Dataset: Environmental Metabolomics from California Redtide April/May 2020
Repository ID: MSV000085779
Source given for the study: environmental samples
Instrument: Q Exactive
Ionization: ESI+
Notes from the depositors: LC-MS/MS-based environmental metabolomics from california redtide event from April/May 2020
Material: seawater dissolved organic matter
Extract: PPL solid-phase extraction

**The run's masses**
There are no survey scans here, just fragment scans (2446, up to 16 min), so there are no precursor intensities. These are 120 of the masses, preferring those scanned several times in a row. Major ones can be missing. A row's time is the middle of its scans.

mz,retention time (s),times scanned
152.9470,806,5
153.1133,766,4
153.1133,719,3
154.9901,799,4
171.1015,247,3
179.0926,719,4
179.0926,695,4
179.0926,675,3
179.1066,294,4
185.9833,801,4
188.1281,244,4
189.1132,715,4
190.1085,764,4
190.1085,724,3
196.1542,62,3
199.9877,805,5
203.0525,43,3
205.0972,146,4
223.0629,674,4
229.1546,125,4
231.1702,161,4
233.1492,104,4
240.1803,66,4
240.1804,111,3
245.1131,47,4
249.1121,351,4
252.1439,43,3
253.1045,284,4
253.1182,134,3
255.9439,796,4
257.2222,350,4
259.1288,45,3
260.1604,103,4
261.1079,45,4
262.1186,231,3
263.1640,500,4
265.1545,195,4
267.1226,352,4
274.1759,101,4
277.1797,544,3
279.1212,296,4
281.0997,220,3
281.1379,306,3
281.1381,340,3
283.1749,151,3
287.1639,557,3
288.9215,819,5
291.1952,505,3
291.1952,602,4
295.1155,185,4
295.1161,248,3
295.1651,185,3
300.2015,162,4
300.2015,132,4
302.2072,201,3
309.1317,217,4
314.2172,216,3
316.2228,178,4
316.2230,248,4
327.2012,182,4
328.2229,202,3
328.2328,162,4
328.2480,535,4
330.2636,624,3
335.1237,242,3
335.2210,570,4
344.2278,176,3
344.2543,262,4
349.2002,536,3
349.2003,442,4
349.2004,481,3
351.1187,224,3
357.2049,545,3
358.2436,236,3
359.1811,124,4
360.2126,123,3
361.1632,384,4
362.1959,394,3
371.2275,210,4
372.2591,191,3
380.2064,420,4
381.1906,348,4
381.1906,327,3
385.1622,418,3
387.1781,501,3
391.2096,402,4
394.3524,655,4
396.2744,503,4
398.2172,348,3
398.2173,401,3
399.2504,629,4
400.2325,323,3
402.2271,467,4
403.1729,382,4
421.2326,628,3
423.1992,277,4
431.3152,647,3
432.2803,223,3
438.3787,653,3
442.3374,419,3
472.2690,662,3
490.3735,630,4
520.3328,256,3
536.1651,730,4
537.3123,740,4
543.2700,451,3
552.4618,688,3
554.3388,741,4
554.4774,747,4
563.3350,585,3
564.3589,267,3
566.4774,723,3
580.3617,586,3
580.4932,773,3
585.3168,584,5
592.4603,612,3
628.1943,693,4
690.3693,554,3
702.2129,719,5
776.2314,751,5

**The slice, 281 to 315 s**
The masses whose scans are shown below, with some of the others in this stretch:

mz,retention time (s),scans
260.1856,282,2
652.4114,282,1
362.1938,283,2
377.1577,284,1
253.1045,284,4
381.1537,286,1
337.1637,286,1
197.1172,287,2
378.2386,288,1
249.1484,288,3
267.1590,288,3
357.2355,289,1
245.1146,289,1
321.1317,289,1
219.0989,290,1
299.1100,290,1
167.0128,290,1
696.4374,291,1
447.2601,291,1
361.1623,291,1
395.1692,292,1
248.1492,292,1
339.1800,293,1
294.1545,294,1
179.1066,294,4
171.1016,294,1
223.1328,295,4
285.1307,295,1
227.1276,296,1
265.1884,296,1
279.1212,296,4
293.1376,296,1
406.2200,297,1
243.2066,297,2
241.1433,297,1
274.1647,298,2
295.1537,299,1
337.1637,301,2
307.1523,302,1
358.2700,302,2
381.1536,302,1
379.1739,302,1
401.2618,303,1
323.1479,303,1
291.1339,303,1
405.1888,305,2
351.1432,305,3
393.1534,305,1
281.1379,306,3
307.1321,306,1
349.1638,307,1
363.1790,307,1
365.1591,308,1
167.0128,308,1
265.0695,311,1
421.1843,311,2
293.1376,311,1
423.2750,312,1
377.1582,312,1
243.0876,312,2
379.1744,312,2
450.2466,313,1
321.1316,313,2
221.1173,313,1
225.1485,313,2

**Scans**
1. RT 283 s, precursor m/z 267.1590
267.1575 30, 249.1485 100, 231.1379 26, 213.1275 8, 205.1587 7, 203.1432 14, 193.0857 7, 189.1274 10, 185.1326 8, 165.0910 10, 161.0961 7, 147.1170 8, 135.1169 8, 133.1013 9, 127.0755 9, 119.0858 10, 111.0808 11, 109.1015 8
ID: The ion is C15H23O4+. Likely class: Prenol lipids.
Fragment ions:
- 267.1575 = C15H23O4+ precursor
- 249.1485 = C15H21O3+ loss of H2O
- 231.1379 = C15H19O2+ loss of 2 H2O
- 213.1275 = C15H17O+ loss of 3 H2O
- 205.1587 = C14H21O+ loss of CH2O3
- 203.1432 = C14H19O+ loss of CH2O2 + H2O
- 193.0857 = C11H13O3+ loss of C4H10O
- 189.1274 = C13H17O+ loss of C2H6O3
- 185.1326 = C14H17+
- 165.0910 = C10H13O2+
- 161.0961 = C11H13O+
- 147.1170 = C11H15+
- 135.1169 = C10H15+
- 127.0755 = C7H11O2+
- 119.0858 = C9H11+
- 111.0808 = C7H11O+
- 109.1015 = C8H13+

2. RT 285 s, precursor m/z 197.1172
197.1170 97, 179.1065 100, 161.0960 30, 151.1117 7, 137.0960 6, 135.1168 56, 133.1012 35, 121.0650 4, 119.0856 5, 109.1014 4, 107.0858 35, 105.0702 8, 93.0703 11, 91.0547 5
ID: Putatively Loliolide (C11H16O3, [M+H]+): OC1CC(C)(C)C2=CC(=O)OC2(C)C1. Compound class: Organoheterocyclic compounds > Benzofurans.
Fragment ions:
- 197.1170 = C11H17O3+ precursor
- 179.1065 = C11H15O2+ loss of H2O
- 161.0960 = C11H13O+ loss of 2 H2O
- 151.1117 = C10H15O+ loss of CH2O2
- 137.0960 = C9H13O+ loss of C2H4O2
- 135.1168 = C10H15+ loss of CH2O3
- 121.0650 = C8H9O+ loss of C3H8O2
- 119.0856 = C9H11+ loss of C2H6O3
- 109.1014 = C8H13+ loss of C3H4O3
- 107.0858 = C8H11+ loss of C3H6O3
- 105.0702 = C8H9+ loss of C3H8O3
- 93.0703 = C7H9+
- 91.0547 = C7H7+

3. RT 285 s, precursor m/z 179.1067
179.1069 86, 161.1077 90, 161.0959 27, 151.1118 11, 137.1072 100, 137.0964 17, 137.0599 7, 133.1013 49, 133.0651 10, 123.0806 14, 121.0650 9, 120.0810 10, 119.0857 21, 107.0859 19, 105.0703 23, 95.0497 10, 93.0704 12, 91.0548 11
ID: The ion is C11H15O2+.
Structure candidates for C11H16O3 [M+H-H2O]+, most likely first:
- Loliolide, CC1(C)CC(O)CC2(C)OC(=O)C=C12 0.12
- something else 0.88
Fragment ions:
- 179.1069 = C11H15O2+ precursor
- 161.0959 = C11H13O+ loss of H2O
- 151.1118 = C10H15O+ loss of CO
- 137.0964 = C9H13O+ loss of C2H2O
- 137.0599 = C8H9O2+ loss of C3H6
- 133.0651 = C9H9O+ loss of C2H6O
- 121.0650 = C8H9O+ loss of C3H6O
- 119.0857 = C9H11+ loss of C2H4O2
- 107.0859 = C8H11+ loss of C3H4O2
- 105.0703 = C8H9+ loss of C3H6O2
- 95.0497 = C6H7O+ loss of C5H8O
- 93.0704 = C7H9+ loss of C4H6O2
- 91.0548 = C7H7+ loss of C4H8O2

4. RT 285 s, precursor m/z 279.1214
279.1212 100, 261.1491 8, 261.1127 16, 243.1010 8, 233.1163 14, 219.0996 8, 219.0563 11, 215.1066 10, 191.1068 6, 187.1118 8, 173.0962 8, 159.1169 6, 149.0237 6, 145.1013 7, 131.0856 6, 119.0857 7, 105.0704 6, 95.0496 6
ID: Precursor loses 2 H2O to 243.1010, CH2O2 to 233.1163, CH2O2 + H2O to 215.1066. Small ions: 159.1169 C12H15+, 131.0856 C10H11+, 119.0857 C9H11+, 105.0704 C8H9+, 95.0496 C6H7O+.

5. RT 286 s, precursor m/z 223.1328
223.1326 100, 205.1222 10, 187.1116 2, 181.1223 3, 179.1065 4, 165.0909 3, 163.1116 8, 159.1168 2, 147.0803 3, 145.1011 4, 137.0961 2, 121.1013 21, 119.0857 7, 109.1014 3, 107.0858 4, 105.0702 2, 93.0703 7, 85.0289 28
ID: The ion is C13H19O3+.
Fragment ions:
- 223.1326 = C13H19O3+ precursor
- 205.1222 = C13H17O2+ loss of H2O
- 187.1116 = C13H15O+ loss of 2 H2O
- 181.1223 = C11H17O2+ loss of C2H2O
- 179.1065 = C11H15O2+ loss of C2H4O
- 165.0909 = C10H13O2+ loss of C3H6O
- 163.1116 = C11H15O+ loss of C2H4O2
- 159.1168 = C12H15+ loss of CH2O2 + H2O
- 147.0803 = C10H11O+ loss of C3H8O2
- 137.0961 = C9H13O+ loss of C4H6O2
- 119.0857 = C9H11+
- 109.1014 = C8H13+
- 107.0858 = C8H11+
- 105.0702 = C8H9+
- 93.0703 = C7H9+
- 85.0289 = C4H5O2+

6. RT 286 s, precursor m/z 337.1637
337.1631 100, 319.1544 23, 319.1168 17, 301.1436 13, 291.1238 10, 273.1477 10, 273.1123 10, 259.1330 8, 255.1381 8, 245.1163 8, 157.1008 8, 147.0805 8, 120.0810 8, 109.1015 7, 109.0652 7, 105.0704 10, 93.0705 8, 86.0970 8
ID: Precursor loses H2O to 319.1544, 2 H2O to 301.1436, CH2O2 + H2O to 273.1477, C6H12O6 to 157.1008. Small ions: 120.0810 C8H10N+, 109.1015 C8H13+, 109.0652 C7H9O+, 105.0704 C8H9+, 93.0705 C7H9+, 86.0970 C5H12N+.

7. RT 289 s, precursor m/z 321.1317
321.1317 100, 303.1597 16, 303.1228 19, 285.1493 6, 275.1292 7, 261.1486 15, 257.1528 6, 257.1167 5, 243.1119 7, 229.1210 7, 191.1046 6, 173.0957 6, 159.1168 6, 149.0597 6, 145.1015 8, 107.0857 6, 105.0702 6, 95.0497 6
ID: Precursor loses H2O to 303.1228, CH2O2 + H2O to 257.1167. Small ions: 159.1168 C12H15+, 107.0857 C8H11+, 105.0702 C8H9+, 95.0497 C6H7O+.

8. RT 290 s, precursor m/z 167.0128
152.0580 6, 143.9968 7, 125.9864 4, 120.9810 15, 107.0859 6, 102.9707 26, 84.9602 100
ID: Likely inorganic or metal-containing ion.

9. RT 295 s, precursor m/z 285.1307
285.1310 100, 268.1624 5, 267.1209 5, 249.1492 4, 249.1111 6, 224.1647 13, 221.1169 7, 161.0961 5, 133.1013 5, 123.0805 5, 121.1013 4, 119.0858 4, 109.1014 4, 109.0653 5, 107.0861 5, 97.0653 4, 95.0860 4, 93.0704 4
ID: Tentative composition C12H22NaO6+. This ion alone may not settle the call.
Fragment ions:
- 285.1310 = C12H22NaO6+ precursor
- 267.1209 = C12H20NaO5+ loss of H2O
- 161.0961 = C11H13O+
- 119.0858 = C9H11+
- 109.1014 = C8H13+
- 109.0653 = C7H9O+
- 107.0861 = C8H11+
- 97.0653 = C6H9O+
- 95.0860 = C7H11+
- 93.0704 = C7H9+

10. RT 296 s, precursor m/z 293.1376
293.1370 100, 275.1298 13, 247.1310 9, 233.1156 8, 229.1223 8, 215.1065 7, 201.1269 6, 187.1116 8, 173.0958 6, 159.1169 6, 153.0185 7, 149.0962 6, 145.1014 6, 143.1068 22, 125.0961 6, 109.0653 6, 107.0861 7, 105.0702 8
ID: Precursor loses CH2O2 + H2O to 229.1223. Small ions: 159.1169 C12H15+, 149.0962 C10H13O+, 143.1068 C8H15O2+, 125.0961 C8H13O+, 109.0653 C7H9O+, 107.0861 C8H11+, 105.0702 C8H9+.

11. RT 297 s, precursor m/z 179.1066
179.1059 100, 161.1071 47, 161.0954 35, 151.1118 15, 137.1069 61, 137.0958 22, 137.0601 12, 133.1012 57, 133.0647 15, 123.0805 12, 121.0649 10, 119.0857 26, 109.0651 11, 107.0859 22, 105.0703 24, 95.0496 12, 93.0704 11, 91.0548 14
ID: The ion is C11H15O2+.
Structure candidates for C11H16O3 [M+H-H2O]+, most likely first:
- Loliolide, CC1(C)CC(O)CC2(C)OC(=O)C=C12 0.12
- something else 0.88
Fragment ions:
- 179.1059 = C11H15O2+ precursor
- 161.0954 = C11H13O+ loss of H2O
- 151.1118 = C10H15O+ loss of CO
- 137.0958 = C9H13O+ loss of C2H2O
- 137.0601 = C8H9O2+ loss of C3H6
- 133.0647 = C9H9O+ loss of C2H6O
- 121.0649 = C8H9O+ loss of C3H6O
- 119.0857 = C9H11+ loss of C2H4O2
- 109.0651 = C7H9O+ loss of C4H6O
- 107.0859 = C8H11+ loss of C3H4O2
- 105.0703 = C8H9+ loss of C3H6O2
- 95.0496 = C6H7O+ loss of C5H8O
- 93.0704 = C7H9+ loss of C4H6O2
- 91.0548 = C7H7+ loss of C4H8O2

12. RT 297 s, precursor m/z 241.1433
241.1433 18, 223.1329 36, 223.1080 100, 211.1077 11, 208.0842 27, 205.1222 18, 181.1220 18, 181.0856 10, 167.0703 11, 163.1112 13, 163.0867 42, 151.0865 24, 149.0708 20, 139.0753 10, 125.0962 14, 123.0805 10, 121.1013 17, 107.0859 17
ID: Ion C13H21O4+, likely [M+H]+ of C13H20O4; structure open. Much of the strong signal is not assigned to this ion.

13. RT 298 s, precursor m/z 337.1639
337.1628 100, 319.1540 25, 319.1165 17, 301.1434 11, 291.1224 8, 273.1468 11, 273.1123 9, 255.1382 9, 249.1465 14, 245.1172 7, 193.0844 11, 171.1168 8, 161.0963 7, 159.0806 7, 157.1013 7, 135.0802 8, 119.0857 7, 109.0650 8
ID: Precursor loses H2O to 319.1540, 2 H2O to 301.1434, C2H6O to 291.1224, C6H12O6 to 157.1013. Small ions: 171.1168 C13H15+, 157.1013 C12H13+, 119.0857 C9H11+, 109.0650 C7H9O+.

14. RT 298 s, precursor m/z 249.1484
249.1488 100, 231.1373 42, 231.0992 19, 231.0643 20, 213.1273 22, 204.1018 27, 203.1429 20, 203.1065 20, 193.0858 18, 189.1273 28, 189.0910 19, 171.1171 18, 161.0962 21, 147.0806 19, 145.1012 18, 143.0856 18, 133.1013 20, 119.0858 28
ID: The ion is C15H21O3+.
Fragment ions:
- 249.1488 = C15H21O3+ precursor
- 213.1273 = C15H17O+ loss of 2 H2O
- 203.1429 = C14H19O+ loss of CH2O2
- 203.1065 = C13H15O2+ loss of C2H6O
- 193.0858 = C11H13O3+ loss of C4H8
- 189.1273 = C13H17O+ loss of C2H4O2
- 189.0910 = C12H13O2+ loss of C3H8O
- 171.1171 = C13H15+ loss of C2H6O3
- 161.0962 = C11H13O+ loss of C4H8O2
- 147.0806 = C10H11O+
- 143.0856 = C11H11+
- 119.0858 = C9H11+

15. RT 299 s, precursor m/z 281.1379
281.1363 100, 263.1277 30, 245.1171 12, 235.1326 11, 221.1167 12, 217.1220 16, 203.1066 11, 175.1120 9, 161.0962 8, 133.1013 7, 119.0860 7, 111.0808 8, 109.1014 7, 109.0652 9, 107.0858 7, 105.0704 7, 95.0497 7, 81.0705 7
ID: Precursor loses H2O to 263.1277, 2 H2O to 245.1171, C2H4O2 to 221.1167, CH2O2 + H2O to 217.1220. Small ions: 119.0860 C9H11+, 111.0808 C7H11O+, 109.1014 C8H13+, 109.0652 C7H9O+, 107.0858 C8H11+, 105.0704 C8H9+, 95.0497 C6H7O+.

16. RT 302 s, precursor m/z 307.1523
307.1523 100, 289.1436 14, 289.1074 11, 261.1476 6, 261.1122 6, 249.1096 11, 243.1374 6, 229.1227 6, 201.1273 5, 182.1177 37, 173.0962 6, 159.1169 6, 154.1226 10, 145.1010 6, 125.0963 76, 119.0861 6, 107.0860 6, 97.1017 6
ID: Ion C15H24NaO5+, likely [M+Na]+ of C15H24O5; structure open. This ion alone may not settle the call.
Fragment ions:
- 307.1523 = C15H24NaO5+ precursor
- 249.1096 = C12H18NaO4+ loss of C3H6O
- 229.1227 = C15H17O2+
- 201.1273 = C14H17O+
- 173.0962 = C12H13O+
- 159.1169 = C12H15+
- 125.0963 = C8H13O+
- 119.0861 = C9H11+
- 107.0860 = C8H11+
- 97.1017 = C7H13+

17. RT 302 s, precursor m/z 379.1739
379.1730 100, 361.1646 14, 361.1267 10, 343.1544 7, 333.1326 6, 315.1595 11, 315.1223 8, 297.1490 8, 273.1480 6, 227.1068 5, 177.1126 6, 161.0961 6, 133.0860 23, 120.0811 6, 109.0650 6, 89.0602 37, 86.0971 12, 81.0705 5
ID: Precursor loses H2O to 361.1646, 2 H2O to 343.1544, C2H6O to 333.1326, CH2O2 + H2O to 315.1595. Small ions: 161.0961 C11H13O+, 120.0811 C8H10N+, 109.0650 C7H9O+, 89.0602 C4H9O2+.

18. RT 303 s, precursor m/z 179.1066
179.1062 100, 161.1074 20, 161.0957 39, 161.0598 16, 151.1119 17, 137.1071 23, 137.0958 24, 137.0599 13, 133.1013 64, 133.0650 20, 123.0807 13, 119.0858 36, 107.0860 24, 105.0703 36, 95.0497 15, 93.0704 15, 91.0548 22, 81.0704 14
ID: Ion C11H15O2+, likely [M+H]+ of C11H14O2; structure open.
Structure candidates, most likely first:
- Loliolide, CC1(C)CC(O)CC2(C)OC(=O)C=C12 as [M+H-H2O]+ 0.19
- 4a,7-dimethyl-6,8a-dihydro-5H-chromen-2-one, CC1=CC2OC(=O)C=CC2(C)CC1 as [M+H]+ 0.04
- something else 0.77
Fragment ions:
- 179.1062 = C11H15O2+ precursor
- 161.0957 = C11H13O+ loss of H2O
- 151.1119 = C10H15O+ loss of CO
- 137.0958 = C9H13O+ loss of C2H2O
- 137.0599 = C8H9O2+ loss of C3H6
- 133.0650 = C9H9O+ loss of C2H6O
- 119.0858 = C9H11+ loss of C2H4O2
- 107.0860 = C8H11+ loss of C3H4O2
- 105.0703 = C8H9+ loss of C3H6O2
- 95.0497 = C6H7O+ loss of C5H8O
- 93.0704 = C7H9+ loss of C4H6O2
- 91.0548 = C7H7+ loss of C4H8O2
- 81.0704 = C6H9+ loss of C5H6O2

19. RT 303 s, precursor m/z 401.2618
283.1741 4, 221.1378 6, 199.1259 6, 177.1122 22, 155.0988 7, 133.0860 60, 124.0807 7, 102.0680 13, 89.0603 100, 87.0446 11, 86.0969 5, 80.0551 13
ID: Small ions: 89.0603 C4H9O2+, 87.0446 C4H7O2+.

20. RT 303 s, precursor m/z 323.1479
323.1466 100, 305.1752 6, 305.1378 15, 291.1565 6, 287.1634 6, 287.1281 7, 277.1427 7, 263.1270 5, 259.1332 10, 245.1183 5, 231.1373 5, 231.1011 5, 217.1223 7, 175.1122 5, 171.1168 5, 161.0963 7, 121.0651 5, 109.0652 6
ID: Precursor loses H2O to 305.1378, 2 H2O to 287.1281, CH2O2 to 277.1427, CH2O2 + H2O to 259.1332. Small ions: 171.1168 C13H15+, 121.0651 C8H9O+, 109.0652 C7H9O+.

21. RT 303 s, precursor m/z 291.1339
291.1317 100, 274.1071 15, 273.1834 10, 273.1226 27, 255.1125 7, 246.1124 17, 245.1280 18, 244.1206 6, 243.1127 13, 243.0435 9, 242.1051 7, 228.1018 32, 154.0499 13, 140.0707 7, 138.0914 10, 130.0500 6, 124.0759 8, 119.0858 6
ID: Precursor loses NH3 to 274.1071, 2 H2O to 255.1125, CH3NO to 246.1124, CH2O2 to 245.1280. Small ions: 154.0499 C7H8NO3+, 140.0707 C7H10NO2+, 138.0914 C8H12NO+, 130.0500 C5H8NO3+, 124.0759 C7H10NO+, 119.0858 C9H11+.

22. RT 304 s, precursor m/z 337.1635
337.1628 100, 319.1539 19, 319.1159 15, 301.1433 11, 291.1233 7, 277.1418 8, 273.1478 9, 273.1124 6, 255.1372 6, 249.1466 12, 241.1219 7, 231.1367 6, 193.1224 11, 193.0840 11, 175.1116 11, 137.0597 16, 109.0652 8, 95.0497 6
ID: Precursor loses H2O to 319.1539, 2 H2O to 301.1433, CH2O2 + H2O to 273.1478, C6H10O5 to 175.1116. Small ions: 109.0652 C7H9O+, 95.0497 C6H7O+.

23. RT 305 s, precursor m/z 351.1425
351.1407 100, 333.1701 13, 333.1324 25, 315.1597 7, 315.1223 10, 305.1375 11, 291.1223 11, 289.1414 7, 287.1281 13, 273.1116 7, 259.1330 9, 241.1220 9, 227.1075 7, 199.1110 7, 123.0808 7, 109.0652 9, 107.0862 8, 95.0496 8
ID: Precursor loses H2O to 333.1324, CH2O2 to 305.1375, C2H4O2 to 291.1223, CH2O2 + H2O to 287.1281. Small ions: 109.0652 C7H9O+, 107.0862 C8H11+, 95.0496 C6H7O+.

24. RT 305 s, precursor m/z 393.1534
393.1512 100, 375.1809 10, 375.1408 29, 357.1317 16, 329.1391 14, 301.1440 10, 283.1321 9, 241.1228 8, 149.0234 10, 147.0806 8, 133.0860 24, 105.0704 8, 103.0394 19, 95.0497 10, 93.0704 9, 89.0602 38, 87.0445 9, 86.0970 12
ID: Precursor loses CH2O2 + H2O to 329.1391. Small ions: 105.0704 C8H9+, 103.0394 C4H7O3+, 95.0497 C6H7O+, 93.0704 C7H9+, 89.0602 C4H9O2+, 87.0445 C4H7O2+, 86.0970 C5H12N+.

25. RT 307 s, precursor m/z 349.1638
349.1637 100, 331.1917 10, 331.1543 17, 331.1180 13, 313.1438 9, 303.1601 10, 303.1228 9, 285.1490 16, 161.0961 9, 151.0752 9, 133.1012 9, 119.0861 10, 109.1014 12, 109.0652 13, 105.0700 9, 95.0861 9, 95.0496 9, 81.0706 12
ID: Ion C19H25O6+, likely [M+H]+ of C19H24O6; structure open.
Fragment ions:
- 349.1637 = C19H25O6+ precursor
- 331.1543 = C19H23O5+ loss of H2O
- 313.1438 = C19H21O4+ loss of 2 H2O
- 303.1601 = C18H23O4+ loss of CH2O2
- 303.1228 = C17H19O5+ loss of C2H6O
- 285.1490 = C18H21O3+ loss of CH2O2 + H2O
- 161.0961 = C11H13O+
- 151.0752 = C9H11O2+
- 119.0861 = C9H11+
- 109.1014 = C8H13+
- 109.0652 = C7H9O+
- 105.0700 = C8H9+
- 95.0861 = C7H11+
- 95.0496 = C6H7O+
- 81.0706 = C6H9+

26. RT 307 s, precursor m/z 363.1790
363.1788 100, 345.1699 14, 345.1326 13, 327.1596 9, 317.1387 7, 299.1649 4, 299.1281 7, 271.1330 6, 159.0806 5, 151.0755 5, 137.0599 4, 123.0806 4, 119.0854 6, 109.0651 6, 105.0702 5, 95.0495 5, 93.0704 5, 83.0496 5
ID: Tentative composition C20H27O6+.
Fragment ions:
- 363.1788 = C20H27O6+ precursor
- 345.1699 = C20H25O5+ loss of H2O
- 327.1596 = C20H23O4+ loss of 2 H2O
- 317.1387 = C18H21O5+ loss of C2H6O
- 299.1649 = C19H23O3+ loss of CH2O2 + H2O
- 299.1281 = C18H19O4+
- 271.1330 = C17H19O3+ loss of C3H8O3
- 159.0806 = C11H11O+
- 151.0755 = C9H11O2+
- 137.0599 = C8H9O2+
- 119.0854 = C9H11+
- 109.0651 = C7H9O+
- 105.0702 = C8H9+
- 95.0495 = C6H7O+
- 93.0704 = C7H9+
- 83.0496 = C5H7O+

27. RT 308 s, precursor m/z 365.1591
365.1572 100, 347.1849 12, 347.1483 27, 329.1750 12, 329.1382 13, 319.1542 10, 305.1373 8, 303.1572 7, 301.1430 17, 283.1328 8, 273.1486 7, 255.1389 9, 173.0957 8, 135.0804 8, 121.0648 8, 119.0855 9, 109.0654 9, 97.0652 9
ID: Precursor loses H2O to 347.1483, 2 H2O to 329.1382, CH2O2 to 319.1542, CH2O2 + H2O to 301.1430. Small ions: 121.0648 C8H9O+, 119.0855 C9H11+, 109.0654 C7H9O+, 97.0652 C6H9O+.

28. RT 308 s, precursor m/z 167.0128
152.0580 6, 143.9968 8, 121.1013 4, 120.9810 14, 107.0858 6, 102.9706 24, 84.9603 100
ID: Likely inorganic or metal-containing ion.

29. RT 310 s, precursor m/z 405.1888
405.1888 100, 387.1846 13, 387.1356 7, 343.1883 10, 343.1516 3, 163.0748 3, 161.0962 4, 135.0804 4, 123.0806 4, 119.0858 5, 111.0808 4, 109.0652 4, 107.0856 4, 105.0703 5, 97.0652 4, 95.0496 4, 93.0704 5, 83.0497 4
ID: Tentative composition C20H30NaO7+. This scan alone may not settle the call.
Fragment ions:
- 405.1888 = C20H30NaO7+ precursor
- 343.1883 = C19H28NaO4+ loss of CH2O3
- 343.1516 = C18H24NaO5+ loss of C2H6O2
- 163.0748 = C10H11O2+
- 161.0962 = C11H13O+
- 119.0858 = C9H11+
- 111.0808 = C7H11O+
- 109.0652 = C7H9O+
- 107.0856 = C8H11+
- 105.0703 = C8H9+
- 97.0652 = C6H9O+
- 95.0496 = C6H7O+
- 93.0704 = C7H9+
- 83.0497 = C5H7O+

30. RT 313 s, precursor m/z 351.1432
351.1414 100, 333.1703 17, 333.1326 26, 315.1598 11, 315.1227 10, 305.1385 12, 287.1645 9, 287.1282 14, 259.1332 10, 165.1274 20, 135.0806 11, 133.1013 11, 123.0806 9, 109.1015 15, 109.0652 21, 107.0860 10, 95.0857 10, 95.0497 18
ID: Precursor loses H2O to 333.1326, 2 H2O to 315.1227, CH2O2 to 305.1385, CH2O2 + H2O to 287.1282. Small ions: 165.1274 C11H17O+, 109.1015 C8H13+, 109.0652 C7H9O+, 107.0860 C8H11+, 95.0857 C7H11+, 95.0497 C6H7O+.

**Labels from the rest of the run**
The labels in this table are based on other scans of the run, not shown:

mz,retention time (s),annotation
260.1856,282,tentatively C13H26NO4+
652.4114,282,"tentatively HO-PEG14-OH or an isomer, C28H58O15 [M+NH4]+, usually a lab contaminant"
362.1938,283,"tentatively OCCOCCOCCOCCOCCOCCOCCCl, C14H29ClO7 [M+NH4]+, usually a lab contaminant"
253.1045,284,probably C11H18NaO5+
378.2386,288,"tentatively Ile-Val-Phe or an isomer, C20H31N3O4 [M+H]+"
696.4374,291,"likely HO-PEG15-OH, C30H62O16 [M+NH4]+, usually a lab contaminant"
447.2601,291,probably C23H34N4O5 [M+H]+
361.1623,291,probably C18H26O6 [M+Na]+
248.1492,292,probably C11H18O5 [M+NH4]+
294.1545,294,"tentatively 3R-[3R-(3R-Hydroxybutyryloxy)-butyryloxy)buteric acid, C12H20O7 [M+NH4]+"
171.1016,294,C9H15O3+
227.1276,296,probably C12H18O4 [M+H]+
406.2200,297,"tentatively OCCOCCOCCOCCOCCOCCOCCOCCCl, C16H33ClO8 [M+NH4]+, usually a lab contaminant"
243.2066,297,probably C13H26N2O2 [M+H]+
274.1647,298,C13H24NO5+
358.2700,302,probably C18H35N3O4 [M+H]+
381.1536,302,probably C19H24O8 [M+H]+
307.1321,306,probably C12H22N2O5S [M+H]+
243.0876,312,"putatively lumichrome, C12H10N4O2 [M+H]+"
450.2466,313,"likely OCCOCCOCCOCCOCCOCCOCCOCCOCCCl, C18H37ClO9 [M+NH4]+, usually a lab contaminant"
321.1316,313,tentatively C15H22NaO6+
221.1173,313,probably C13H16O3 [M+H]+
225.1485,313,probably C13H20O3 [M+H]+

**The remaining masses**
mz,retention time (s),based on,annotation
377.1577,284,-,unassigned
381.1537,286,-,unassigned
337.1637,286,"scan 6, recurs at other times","unassigned (perhaps background, or a peak's tail)"
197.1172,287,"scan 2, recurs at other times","putatively Loliolide, C11H16O3 [M+H]+ (perhaps background, or a peak's tail)"
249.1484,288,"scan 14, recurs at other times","C15H21O3+ (perhaps background, or a peak's tail)"
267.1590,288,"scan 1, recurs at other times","C15H23O4+ (perhaps background, or a peak's tail)"
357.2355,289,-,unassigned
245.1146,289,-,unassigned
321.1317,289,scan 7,unassigned
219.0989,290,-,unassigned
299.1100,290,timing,probably [M+Na]+ of the molecule that gives 294.1545 (C12H20O7)
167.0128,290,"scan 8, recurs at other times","probably an inorganic or metal-containing ion (perhaps background, or a peak's tail)"
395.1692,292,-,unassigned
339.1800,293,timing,probably [M+H]+ of the molecule that gives 361.1623 (C18H26O6)
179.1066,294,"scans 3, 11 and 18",probably C11H14O2 [M+H]+
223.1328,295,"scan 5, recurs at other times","C13H19O3+ (perhaps background, or a peak's tail)"
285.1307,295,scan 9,tentatively C12H22NaO6+
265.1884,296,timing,probably [M+Na]+ of the molecule that gives 243.2066 (C13H26N2O2)
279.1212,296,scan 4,unassigned
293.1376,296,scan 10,unassigned
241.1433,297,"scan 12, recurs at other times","probably C13H20O4 [M+H]+ (the spectrum may be mixed) (perhaps background, or a peak's tail)"
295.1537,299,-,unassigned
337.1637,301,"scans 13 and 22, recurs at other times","unassigned (perhaps background, or a peak's tail)"
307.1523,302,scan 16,probably C15H24O5 [M+Na]+
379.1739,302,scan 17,unassigned
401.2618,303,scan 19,unassigned
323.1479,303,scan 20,unassigned
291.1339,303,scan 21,unassigned
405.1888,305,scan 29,tentatively C20H30NaO7+
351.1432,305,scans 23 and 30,unassigned
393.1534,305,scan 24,unassigned
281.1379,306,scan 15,unassigned
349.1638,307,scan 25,probably C19H24O6 [M+H]+
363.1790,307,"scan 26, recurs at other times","tentatively C20H27O6+ (perhaps background, or a peak's tail)"
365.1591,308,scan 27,unassigned
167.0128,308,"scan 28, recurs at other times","probably an inorganic or metal-containing ion (perhaps background, or a peak's tail)"
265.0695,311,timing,probably [M+Na]+ of the molecule that gives 243.0876 (putatively lumichrome)
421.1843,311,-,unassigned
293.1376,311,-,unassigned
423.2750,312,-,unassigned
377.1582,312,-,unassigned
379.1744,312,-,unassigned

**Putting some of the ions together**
- At 291 s, 2 masses probably come from one molecule, C18H26O6: 361.1623 [M+Na]+ and 339.1800 [M+H]+.
- At 294 s, 2 masses probably come from one molecule, tentatively 3R-[3R-(3R-Hydroxybutyryloxy)-butyryloxy)buteric acid (C12H20O7): 294.1545 [M+NH4]+ and 299.1100 [M+Na]+.
- At 297 s, 2 masses probably come from one molecule, C13H26N2O2: 243.2066 [M+H]+ and 265.1884 [M+Na]+.
- At 312 s, 2 masses probably come from one molecule, putatively lumichrome (C12H10N4O2): 243.0876 [M+H]+ and 265.0695 [M+Na]+.